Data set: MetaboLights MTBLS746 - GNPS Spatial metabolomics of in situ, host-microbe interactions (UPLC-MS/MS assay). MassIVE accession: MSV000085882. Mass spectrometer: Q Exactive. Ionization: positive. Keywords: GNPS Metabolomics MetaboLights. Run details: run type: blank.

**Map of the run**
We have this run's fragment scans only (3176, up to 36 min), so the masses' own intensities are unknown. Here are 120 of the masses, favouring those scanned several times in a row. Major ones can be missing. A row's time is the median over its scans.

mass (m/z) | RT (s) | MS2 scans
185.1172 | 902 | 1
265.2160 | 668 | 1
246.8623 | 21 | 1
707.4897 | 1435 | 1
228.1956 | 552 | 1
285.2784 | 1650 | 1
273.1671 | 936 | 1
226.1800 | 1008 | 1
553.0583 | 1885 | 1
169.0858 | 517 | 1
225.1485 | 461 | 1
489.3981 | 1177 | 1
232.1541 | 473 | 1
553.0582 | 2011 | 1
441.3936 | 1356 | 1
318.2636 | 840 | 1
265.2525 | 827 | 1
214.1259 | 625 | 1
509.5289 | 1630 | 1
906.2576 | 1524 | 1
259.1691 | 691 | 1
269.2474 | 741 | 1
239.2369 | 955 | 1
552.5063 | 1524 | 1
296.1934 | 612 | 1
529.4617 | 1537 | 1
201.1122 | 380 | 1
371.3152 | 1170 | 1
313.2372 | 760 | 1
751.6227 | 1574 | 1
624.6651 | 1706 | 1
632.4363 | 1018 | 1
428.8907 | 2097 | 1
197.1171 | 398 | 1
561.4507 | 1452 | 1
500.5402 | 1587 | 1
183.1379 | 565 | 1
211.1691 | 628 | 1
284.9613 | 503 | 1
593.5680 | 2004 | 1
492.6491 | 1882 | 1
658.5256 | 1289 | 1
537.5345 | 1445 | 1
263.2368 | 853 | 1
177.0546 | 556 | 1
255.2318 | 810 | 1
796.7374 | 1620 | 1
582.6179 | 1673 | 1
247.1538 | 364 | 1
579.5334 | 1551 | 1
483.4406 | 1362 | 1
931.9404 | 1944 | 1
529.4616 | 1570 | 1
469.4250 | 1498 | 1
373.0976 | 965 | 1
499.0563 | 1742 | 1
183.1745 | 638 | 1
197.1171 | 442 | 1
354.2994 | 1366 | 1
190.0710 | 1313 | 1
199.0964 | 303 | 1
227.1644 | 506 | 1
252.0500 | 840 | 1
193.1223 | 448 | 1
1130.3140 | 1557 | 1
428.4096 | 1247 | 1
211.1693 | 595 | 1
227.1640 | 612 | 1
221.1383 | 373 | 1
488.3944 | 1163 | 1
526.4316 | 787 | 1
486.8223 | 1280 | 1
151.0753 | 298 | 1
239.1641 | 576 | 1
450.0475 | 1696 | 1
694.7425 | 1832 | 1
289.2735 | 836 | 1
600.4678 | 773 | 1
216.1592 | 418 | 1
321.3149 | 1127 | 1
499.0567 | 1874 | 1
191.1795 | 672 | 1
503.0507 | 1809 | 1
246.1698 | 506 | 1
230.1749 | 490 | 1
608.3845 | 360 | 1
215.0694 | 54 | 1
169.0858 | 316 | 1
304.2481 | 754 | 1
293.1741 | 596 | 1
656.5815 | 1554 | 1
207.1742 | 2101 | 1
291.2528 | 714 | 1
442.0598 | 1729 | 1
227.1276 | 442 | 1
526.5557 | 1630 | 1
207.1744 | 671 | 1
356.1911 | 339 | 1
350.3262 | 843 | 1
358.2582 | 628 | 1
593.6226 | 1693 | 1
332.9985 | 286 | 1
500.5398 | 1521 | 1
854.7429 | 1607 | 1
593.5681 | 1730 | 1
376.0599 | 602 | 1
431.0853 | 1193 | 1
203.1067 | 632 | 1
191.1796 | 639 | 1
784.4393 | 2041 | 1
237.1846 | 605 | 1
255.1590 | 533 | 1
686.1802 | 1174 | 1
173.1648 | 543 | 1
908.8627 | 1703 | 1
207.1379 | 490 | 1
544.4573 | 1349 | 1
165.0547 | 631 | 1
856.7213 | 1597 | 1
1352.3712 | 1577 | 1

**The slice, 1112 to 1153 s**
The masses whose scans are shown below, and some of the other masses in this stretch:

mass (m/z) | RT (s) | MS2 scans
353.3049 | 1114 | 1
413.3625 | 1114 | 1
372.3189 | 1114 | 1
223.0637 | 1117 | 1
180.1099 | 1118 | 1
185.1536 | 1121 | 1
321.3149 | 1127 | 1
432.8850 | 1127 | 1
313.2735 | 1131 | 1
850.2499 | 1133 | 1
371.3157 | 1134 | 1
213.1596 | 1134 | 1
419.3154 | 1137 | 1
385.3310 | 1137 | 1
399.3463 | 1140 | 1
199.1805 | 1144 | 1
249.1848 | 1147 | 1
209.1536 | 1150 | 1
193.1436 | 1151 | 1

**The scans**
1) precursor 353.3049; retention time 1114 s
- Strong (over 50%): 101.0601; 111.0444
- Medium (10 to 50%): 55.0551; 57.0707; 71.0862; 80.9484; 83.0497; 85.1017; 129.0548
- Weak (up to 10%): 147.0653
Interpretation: Composition C22H41O3+; not identified further. Class: Fatty Acyls.
Peaks:
  55.0551 = C4H7+
  57.0707 = C4H9+
  71.0862 = C5H11+
  83.0497 = C5H7O+
  85.1017 = C6H13+
  101.0601 = C5H9O2+
  111.0444 = C6H7O2+
  129.0548 = C6H9O3+

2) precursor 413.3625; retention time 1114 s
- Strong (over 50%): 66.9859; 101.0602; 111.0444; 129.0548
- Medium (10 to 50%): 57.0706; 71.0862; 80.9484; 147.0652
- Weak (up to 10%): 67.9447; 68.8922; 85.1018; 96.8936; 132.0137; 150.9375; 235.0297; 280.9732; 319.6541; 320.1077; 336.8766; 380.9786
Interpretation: Composition C25H49O4+; not identified further. Class: Fatty Acyls.
Peaks:
  57.0706 = C4H9+
  71.0862 = C5H11+
  85.1018 = C6H13+
  101.0602 = C5H9O2+
  111.0444 = C6H7O2+
  129.0548 = C6H9O3+
  147.0652 = C6H11O4+

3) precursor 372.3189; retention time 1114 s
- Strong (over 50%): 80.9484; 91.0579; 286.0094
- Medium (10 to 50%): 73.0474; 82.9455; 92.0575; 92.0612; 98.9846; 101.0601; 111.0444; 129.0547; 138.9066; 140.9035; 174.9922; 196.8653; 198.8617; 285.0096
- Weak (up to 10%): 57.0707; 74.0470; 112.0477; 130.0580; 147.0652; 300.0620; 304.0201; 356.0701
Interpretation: Composition C22H43O4+; not identified further. The selected precursor is its M+1 isotope peak.

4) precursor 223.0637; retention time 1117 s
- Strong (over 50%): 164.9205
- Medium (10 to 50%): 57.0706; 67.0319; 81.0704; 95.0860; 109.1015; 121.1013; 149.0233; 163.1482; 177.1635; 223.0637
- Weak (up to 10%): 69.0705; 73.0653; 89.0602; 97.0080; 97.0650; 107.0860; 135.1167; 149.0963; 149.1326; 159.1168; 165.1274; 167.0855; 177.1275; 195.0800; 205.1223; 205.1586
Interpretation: Low-mass fragments fit 107.0860 C8H11+, 95.0860 C7H11+, 89.0602 C4H9O2+, 81.0704 C6H9+, 57.0706 C4H9+. No formula scored well. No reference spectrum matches.

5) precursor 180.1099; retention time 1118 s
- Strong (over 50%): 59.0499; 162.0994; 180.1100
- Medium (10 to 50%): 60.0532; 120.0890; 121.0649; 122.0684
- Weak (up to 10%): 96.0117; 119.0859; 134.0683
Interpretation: Mass differences fit H2O to 162.0994, C2H4O2 to 120.0890. Low-mass fragments fit 59.0499 C3H7O+. No formula scored well. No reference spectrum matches.

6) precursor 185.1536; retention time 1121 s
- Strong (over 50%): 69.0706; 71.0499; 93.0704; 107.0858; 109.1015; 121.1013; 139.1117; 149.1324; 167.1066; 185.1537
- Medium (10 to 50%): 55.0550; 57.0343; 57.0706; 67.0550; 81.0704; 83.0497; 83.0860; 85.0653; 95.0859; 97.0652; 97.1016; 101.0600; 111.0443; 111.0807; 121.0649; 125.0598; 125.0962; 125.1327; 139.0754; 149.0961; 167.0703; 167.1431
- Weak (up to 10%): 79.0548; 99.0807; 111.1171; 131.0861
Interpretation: Tentatively delta-Undecalactone, CCCCCCC1CCCC(=O)O1 or a related isomer (C11H20O2, [M+H]+).
Peaks:
  55.0550 = C4H7+ (C7H14O2 lost)
  57.0343 = C3H5O+ (C8H16O lost)
  57.0706 = C4H9+ (C7H12O2 lost)
  67.0550 = C5H7+ (C6H14O2 lost)
  69.0706 = C5H9+ (C6H12O2 lost)
  71.0499 = C4H7O+ (C7H14O lost)
  79.0548 = C6H7+
  81.0704 = C6H9+ (C5H12O2 lost)
  83.0497 = C5H7O+ (C6H14O lost)
  83.0860 = C6H11+ (C5H10O2 lost)
  85.0653 = C5H9O+ (C6H12O lost)
  93.0704 = C7H9+
  95.0859 = C7H11+ (C4H10O2 lost)
  97.0652 = C6H9O+ (C5H12O lost)
  97.1016 = C7H13+ (C4H8O2 lost)
  99.0807 = C6H11O+ (C5H10O lost)
  101.0600 = C5H9O2+ (C6H12 lost)
  107.0858 = C8H11+
  109.1015 = C8H13+ (C3H8O2 lost)
  111.0807 = C7H11O+ (C4H10O lost)
  111.1171 = C8H15+ (C3H6O2 lost)
  121.1013 = C9H13+
  125.0962 = C8H13O+ (C3H8O lost)
  125.1327 = C9H17+ (C2H4O2 lost)
  139.1117 = C9H15O+ (C2H6O lost)
  149.1324 = C11H17+ (2 H2O lost)
  167.1431 = C11H19O+ (H2O lost)
  185.1537 = C11H21O2+ (precursor)
Ranked candidates for C11H20O2 [M+H]+:
  delta-Undecalactone, CCCCCCC1CCCC(=O)O1: 16%
  CCCCCCC1(C)CCC(=O)O1: 4%
  none of these: 80%

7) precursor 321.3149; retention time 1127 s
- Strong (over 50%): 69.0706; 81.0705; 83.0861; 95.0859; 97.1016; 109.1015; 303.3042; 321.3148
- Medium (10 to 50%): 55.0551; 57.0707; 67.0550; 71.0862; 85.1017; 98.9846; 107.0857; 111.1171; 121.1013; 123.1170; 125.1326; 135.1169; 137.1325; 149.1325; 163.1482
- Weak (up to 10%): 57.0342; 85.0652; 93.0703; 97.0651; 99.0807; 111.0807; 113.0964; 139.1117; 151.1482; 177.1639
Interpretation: Composition C22H41O+; not identified further. Class: Fatty Acyls.
Peaks:
  55.0551 = C4H7+
  57.0342 = C3H5O+
  57.0707 = C4H9+
  67.0550 = C5H7+
  69.0706 = C5H9+
  71.0862 = C5H11+
  81.0705 = C6H9+
  83.0861 = C6H11+
  85.0652 = C5H9O+
  85.1017 = C6H13+
  93.0703 = C7H9+
  95.0859 = C7H11+
  97.0651 = C6H9O+
  97.1016 = C7H13+
  99.0807 = C6H11O+
  107.0857 = C8H11+
  109.1015 = C8H13+
  111.0807 = C7H11O+
  111.1171 = C8H15+
  113.0964 = C7H13O+
  121.1013 = C9H13+
  123.1170 = C9H15+ (C13H26O lost)
  125.1326 = C9H17+ (C13H24O lost)
  135.1169 = C10H15+ (C12H26O lost)
  137.1325 = C10H17+ (C12H24O lost)
  139.1117 = C9H15O+ (C13H26 lost)
  149.1325 = C11H17+ (C11H24O lost)
  151.1482 = C11H19+ (C11H22O lost)
  163.1482 = C12H19+ (C10H22O lost)
  177.1639 = C13H21+ (C9H20O lost)
  303.3042 = C22H39+ (H2O lost)
  321.3148 = C22H41O+ (precursor)

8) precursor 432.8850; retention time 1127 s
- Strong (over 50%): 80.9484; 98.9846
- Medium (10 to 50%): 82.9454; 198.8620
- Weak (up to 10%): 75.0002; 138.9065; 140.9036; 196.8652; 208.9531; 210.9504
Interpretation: Likely inorganic or metal-containing ion.

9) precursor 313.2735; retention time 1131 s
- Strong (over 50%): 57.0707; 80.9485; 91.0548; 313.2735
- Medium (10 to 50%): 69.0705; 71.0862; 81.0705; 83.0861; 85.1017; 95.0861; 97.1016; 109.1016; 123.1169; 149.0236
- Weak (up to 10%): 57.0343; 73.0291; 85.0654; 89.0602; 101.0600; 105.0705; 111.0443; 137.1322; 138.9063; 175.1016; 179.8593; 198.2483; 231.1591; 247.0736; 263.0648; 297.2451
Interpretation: Composition C19H37O3+; not identified further.
Peaks:
  57.0343 = C3H5O+
  57.0707 = C4H9+
  69.0705 = C5H9+
  71.0862 = C5H11+
  73.0291 = C3H5O2+
  81.0705 = C6H9+
  83.0861 = C6H11+
  85.0654 = C5H9O+
  85.1017 = C6H13+
  91.0548 = C7H7+
  95.0861 = C7H11+
  97.1016 = C7H13+
  101.0600 = C5H9O2+
  105.0705 = C8H9+
  109.1016 = C8H13+
  111.0443 = C6H7O2+
  123.1169 = C9H15+ (C10H22O3 lost)
  137.1322 = C10H17+ (C9H20O3 lost)
  313.2735 = C19H37O3+ (precursor)

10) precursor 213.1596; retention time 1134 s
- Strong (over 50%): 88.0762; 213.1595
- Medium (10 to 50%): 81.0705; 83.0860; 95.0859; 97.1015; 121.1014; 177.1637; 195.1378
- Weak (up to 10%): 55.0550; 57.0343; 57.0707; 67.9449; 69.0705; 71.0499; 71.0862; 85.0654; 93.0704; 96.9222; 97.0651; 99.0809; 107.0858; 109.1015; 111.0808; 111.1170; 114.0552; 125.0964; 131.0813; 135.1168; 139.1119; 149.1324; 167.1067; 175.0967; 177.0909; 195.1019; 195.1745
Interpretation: Likely formula C11H20N2O2 ([M+H]+, ion C11H21N2O2+).
Peaks:
  55.0550 = C4H7+ (C7H14N2O2 lost)
  57.0343 = C3H5O+ (C8H16N2O lost)
  57.0707 = C4H9+ (C7H12N2O2 lost)
  69.0705 = C5H9+ (C6H12N2O2 lost)
  71.0499 = C4H7O+ (C7H14N2O lost)
  71.0862 = C5H11+ (C6H10N2O2 lost)
  81.0705 = C6H9+ (C5H12N2O2 lost)
  83.0860 = C6H11+ (C5H10N2O2 lost)
  85.0654 = C5H9O+ (C6H12N2O lost)
  88.0762 = C4H10NO+ (C7H11NO lost)
  93.0704 = C7H9+ (C4H12N2O2 lost)
  95.0859 = C7H11+ (C4H10N2O2 lost)
  97.0651 = C6H9O+ (C5H12N2O lost)
  97.1015 = C7H13+ (C4H8N2O2 lost)
  99.0809 = C6H11O+ (C5H10N2O lost)
  107.0858 = C8H11+ (C3H10N2O2 lost)
  109.1015 = C8H13+ (C3H8N2O2 lost)
  111.0808 = C7H11O+ (C4H10N2O lost)
  111.1170 = C8H15+ (C3H6N2O2 lost)
  114.0552 = C5H8NO2+ (C6H13N lost)
  121.1014 = C9H13+ (C2H8N2O2 lost)
  125.0964 = C8H13O+ (C3H8N2O lost)
  131.0813 = C5H11N2O2+ (C6H10 lost)
  135.1168 = C10H15+ (CH6N2O2 lost)
  139.1119 = C9H15O+ (C2H6N2O lost)
  167.1067 = C10H15O2+ (CH6N2 lost)
  213.1595 = C11H21N2O2+ (precursor)

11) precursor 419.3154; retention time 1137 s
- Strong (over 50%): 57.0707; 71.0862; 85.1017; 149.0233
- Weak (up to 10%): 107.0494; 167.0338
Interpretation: Level 4: C26H43O4+.
Peaks:
  57.0707 = C4H9+
  71.0862 = C5H11+
  85.1017 = C6H13+
  107.0494 = C7H7O+
  149.0233 = C8H5O3+
  167.0338 = C8H7O4+

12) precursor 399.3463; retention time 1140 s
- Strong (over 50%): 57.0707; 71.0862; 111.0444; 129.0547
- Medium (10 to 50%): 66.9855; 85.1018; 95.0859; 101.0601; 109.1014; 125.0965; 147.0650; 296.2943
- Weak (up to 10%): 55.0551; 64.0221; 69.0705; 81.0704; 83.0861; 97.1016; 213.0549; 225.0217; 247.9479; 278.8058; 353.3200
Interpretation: Likely formula C24H46O4 ([M+H]+, ion C24H47O4+).
Peaks:
  55.0551 = C4H7+
  57.0707 = C4H9+
  69.0705 = C5H9+
  71.0862 = C5H11+
  81.0704 = C6H9+
  83.0861 = C6H11+
  85.1018 = C6H13+
  95.0859 = C7H11+
  97.1016 = C7H13+
  101.0601 = C5H9O2+
  109.1014 = C8H13+
  111.0444 = C6H7O2+
  125.0965 = C8H13O+
  129.0547 = C6H9O3+
  147.0650 = C6H11O4+
Ranked candidates for C24H46O4 [M+H]+:
  bis(7-methyloctyl) hexanedioate, CC(C)CCCCCCOC(=O)CCCCC(=O)OCCCCCCC(C)C: 16%
  dinonyl hexanedioate, CCCCCCCCCOC(=O)CCCCC(=O)OCCCCCCCCC: 3%
  none of these: 81%

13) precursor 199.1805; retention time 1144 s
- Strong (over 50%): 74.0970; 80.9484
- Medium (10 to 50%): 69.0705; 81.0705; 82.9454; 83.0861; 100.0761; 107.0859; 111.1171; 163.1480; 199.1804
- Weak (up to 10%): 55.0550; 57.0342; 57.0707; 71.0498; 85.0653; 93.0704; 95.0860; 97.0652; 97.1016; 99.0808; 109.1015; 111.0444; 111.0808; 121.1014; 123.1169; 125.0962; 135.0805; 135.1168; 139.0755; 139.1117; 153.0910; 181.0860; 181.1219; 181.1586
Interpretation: Best ion formula, uncertain: C11H23N2O+. The call may need more than this one scan.
Peaks:
  55.0550 = C4H7+ (C7H16N2O lost)
  57.0342 = C3H5O+ (C8H18N2 lost)
  57.0707 = C4H9+ (C7H14N2O lost)
  69.0705 = C5H9+ (C6H14N2O lost)
  71.0498 = C4H7O+ (C7H16N2 lost)
  74.0970 = C4H12N+ (C7H11NO lost)
  81.0705 = C6H9+ (C5H14N2O lost)
  83.0861 = C6H11+ (C5H12N2O lost)
  85.0653 = C5H9O+ (C6H14N2 lost)
  93.0704 = C7H9+
  95.0860 = C7H11+ (C4H12N2O lost)
  97.0652 = C6H9O+ (C5H14N2 lost)
  97.1016 = C7H13+ (C4H10N2O lost)
  99.0808 = C6H11O+ (C5H12N2 lost)
  100.0761 = C5H10NO+ (C6H13N lost)
  107.0859 = C8H11+
  109.1015 = C8H13+ (C3H10N2O lost)
  111.0808 = C7H11O+ (C4H12N2 lost)
  111.1171 = C8H15+ (C3H8N2O lost)
  121.1014 = C9H13+
  123.1169 = C9H15+ (C2H8N2O lost)
  125.0962 = C8H13O+ (C3H10N2 lost)
  135.1168 = C10H15+
  139.1117 = C9H15O+ (C2H8N2 lost)
  199.1804 = C11H23N2O+ (precursor)
Ranked candidates for C11H22N2O [M+H]+:
  3-cyclohexyl-1,1-diethylurea, CCN(CC)C(=O)NC1CCCCC1: 10%
  none of these: 90%

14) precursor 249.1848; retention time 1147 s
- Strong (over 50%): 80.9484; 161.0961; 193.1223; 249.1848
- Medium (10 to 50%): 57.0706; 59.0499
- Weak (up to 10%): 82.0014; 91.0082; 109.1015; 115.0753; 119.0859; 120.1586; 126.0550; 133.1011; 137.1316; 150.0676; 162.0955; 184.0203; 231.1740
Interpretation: Likely formula C16H24O2 ([M+H]+, ion C16H25O2+).
Peaks:
  57.0706 = C4H9+ (C12H16O2 lost)
  59.0499 = C3H7O+ (C13H18O lost)
  109.1015 = C8H13+ (C8H12O2 lost)
  115.0753 = C6H11O2+ (C10H14 lost)
  119.0859 = C9H11+ (C7H14O2 lost)
  133.1011 = C10H13+ (C6H12O2 lost)
  161.0961 = C11H13O+ (C5H12O lost)
  193.1223 = C12H17O2+ (C4H8 lost)
  231.1740 = C16H23O+ (H2O lost)
  249.1848 = C16H25O2+ (precursor)

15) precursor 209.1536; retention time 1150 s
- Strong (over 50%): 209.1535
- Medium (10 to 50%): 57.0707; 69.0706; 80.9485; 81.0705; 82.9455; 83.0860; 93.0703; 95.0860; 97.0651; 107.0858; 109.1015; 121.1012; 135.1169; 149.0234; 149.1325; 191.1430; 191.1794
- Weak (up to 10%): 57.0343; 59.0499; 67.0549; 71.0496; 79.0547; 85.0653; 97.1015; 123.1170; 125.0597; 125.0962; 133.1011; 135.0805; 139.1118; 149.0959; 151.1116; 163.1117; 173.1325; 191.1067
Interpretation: Composition C13H21O2+; not identified further.
Peaks:
  57.0343 = C3H5O+ (C10H16O lost)
  57.0707 = C4H9+ (C9H12O2 lost)
  59.0499 = C3H7O+ (C10H14O lost)
  67.0549 = C5H7+ (C8H14O2 lost)
  69.0706 = C5H9+ (C8H12O2 lost)
  71.0496 = C4H7O+ (C9H14O lost)
  79.0547 = C6H7+ (C7H14O2 lost)
  81.0705 = C6H9+ (C7H12O2 lost)
  83.0860 = C6H11+ (C7H10O2 lost)
  85.0653 = C5H9O+ (C8H12O lost)
  93.0703 = C7H9+ (C6H12O2 lost)
  95.0860 = C7H11+ (C6H10O2 lost)
  97.0651 = C6H9O+ (C7H12O lost)
  97.1015 = C7H13+ (C6H8O2 lost)
  107.0858 = C8H11+ (C5H10O2 lost)
  109.1015 = C8H13+ (C5H8O2 lost)
  121.1012 = C9H13+ (C4H8O2 lost)
  123.1170 = C9H15+ (C4H6O2 lost)
  125.0597 = C7H9O2+ (C6H12 lost)
  125.0962 = C8H13O+ (C5H8O lost)
  133.1011 = C10H13+ (C3H8O2 lost)
  135.0805 = C9H11O+ (C4H10O lost)
  135.1169 = C10H15+ (C3H6O2 lost)
  139.1118 = C9H15O+ (C4H6O lost)
  149.0959 = C10H13O+ (C3H8O lost)
  149.1325 = C11H17+ (C2H4O2 lost)
  151.1116 = C10H15O+ (C3H6O lost)
  163.1117 = C11H15O+ (C2H6O lost)
  173.1325 = C13H17+ (2 H2O lost)
  191.1430 = C13H19O+ (H2O lost)
  209.1535 = C13H21O2+ (precursor)

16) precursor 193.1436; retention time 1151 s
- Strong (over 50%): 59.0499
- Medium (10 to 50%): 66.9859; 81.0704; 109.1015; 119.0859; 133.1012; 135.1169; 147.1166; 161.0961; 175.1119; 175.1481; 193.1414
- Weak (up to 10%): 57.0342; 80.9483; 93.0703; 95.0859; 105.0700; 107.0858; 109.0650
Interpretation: Best ion formula, uncertain: C9H21O4+.
Peaks:
  57.0342 = C3H5O+
  59.0499 = C3H7O+ (C6H14O3 lost)
  81.0704 = C6H9+
  93.0703 = C7H9+
  95.0859 = C7H11+
  105.0700 = C8H9+
  107.0858 = C8H11+
  109.0650 = C7H9O+
  109.1015 = C8H13+
Ranked candidates for C9H20O4 [M+H]+:
  2-[2-(2-hydroxypropoxy)propoxy]propan-1-ol, CC(O)COC(C)COC(C)CO: 39%
  none of these: 61%

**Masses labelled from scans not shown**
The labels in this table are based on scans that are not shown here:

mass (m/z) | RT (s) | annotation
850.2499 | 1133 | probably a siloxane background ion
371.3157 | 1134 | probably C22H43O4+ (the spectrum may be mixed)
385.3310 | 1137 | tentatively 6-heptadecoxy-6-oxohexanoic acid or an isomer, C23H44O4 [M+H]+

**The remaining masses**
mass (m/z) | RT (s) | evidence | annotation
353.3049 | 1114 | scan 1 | C22H41O3+
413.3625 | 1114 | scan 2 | C25H49O4+
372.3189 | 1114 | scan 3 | perhaps an isotope peak of C22H43O4+
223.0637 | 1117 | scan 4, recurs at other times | unlabelled (perhaps background, or a peak's tail)
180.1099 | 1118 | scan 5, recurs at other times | unlabelled (perhaps background, or a peak's tail)
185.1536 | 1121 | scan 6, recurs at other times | tentatively delta-Undecalactone or an isomer, C11H20O2 [M+H]+ (perhaps background, or a peak's tail)
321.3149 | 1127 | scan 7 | C22H41O+
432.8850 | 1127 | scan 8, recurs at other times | probably an inorganic or metal-containing ion (perhaps background, or a peak's tail)
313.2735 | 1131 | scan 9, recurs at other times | C19H37O3+ (perhaps background, or a peak's tail)
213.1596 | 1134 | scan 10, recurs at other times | probably C11H20N2O2 [M+H]+ (perhaps background, or a peak's tail)
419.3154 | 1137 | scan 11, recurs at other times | C26H43O4+ (perhaps background, or a peak's tail)
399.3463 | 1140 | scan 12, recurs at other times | probably C24H46O4 [M+H]+ (perhaps background, or a peak's tail)
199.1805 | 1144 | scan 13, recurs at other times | tentatively C11H23N2O+ (perhaps background, or a peak's tail)
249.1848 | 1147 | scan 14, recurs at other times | probably C16H24O2 [M+H]+ (perhaps background, or a peak's tail)
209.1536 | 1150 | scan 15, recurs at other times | C13H21O2+ (perhaps background, or a peak's tail)
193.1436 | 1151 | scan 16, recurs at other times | tentatively C9H21O4+ (perhaps background, or a peak's tail)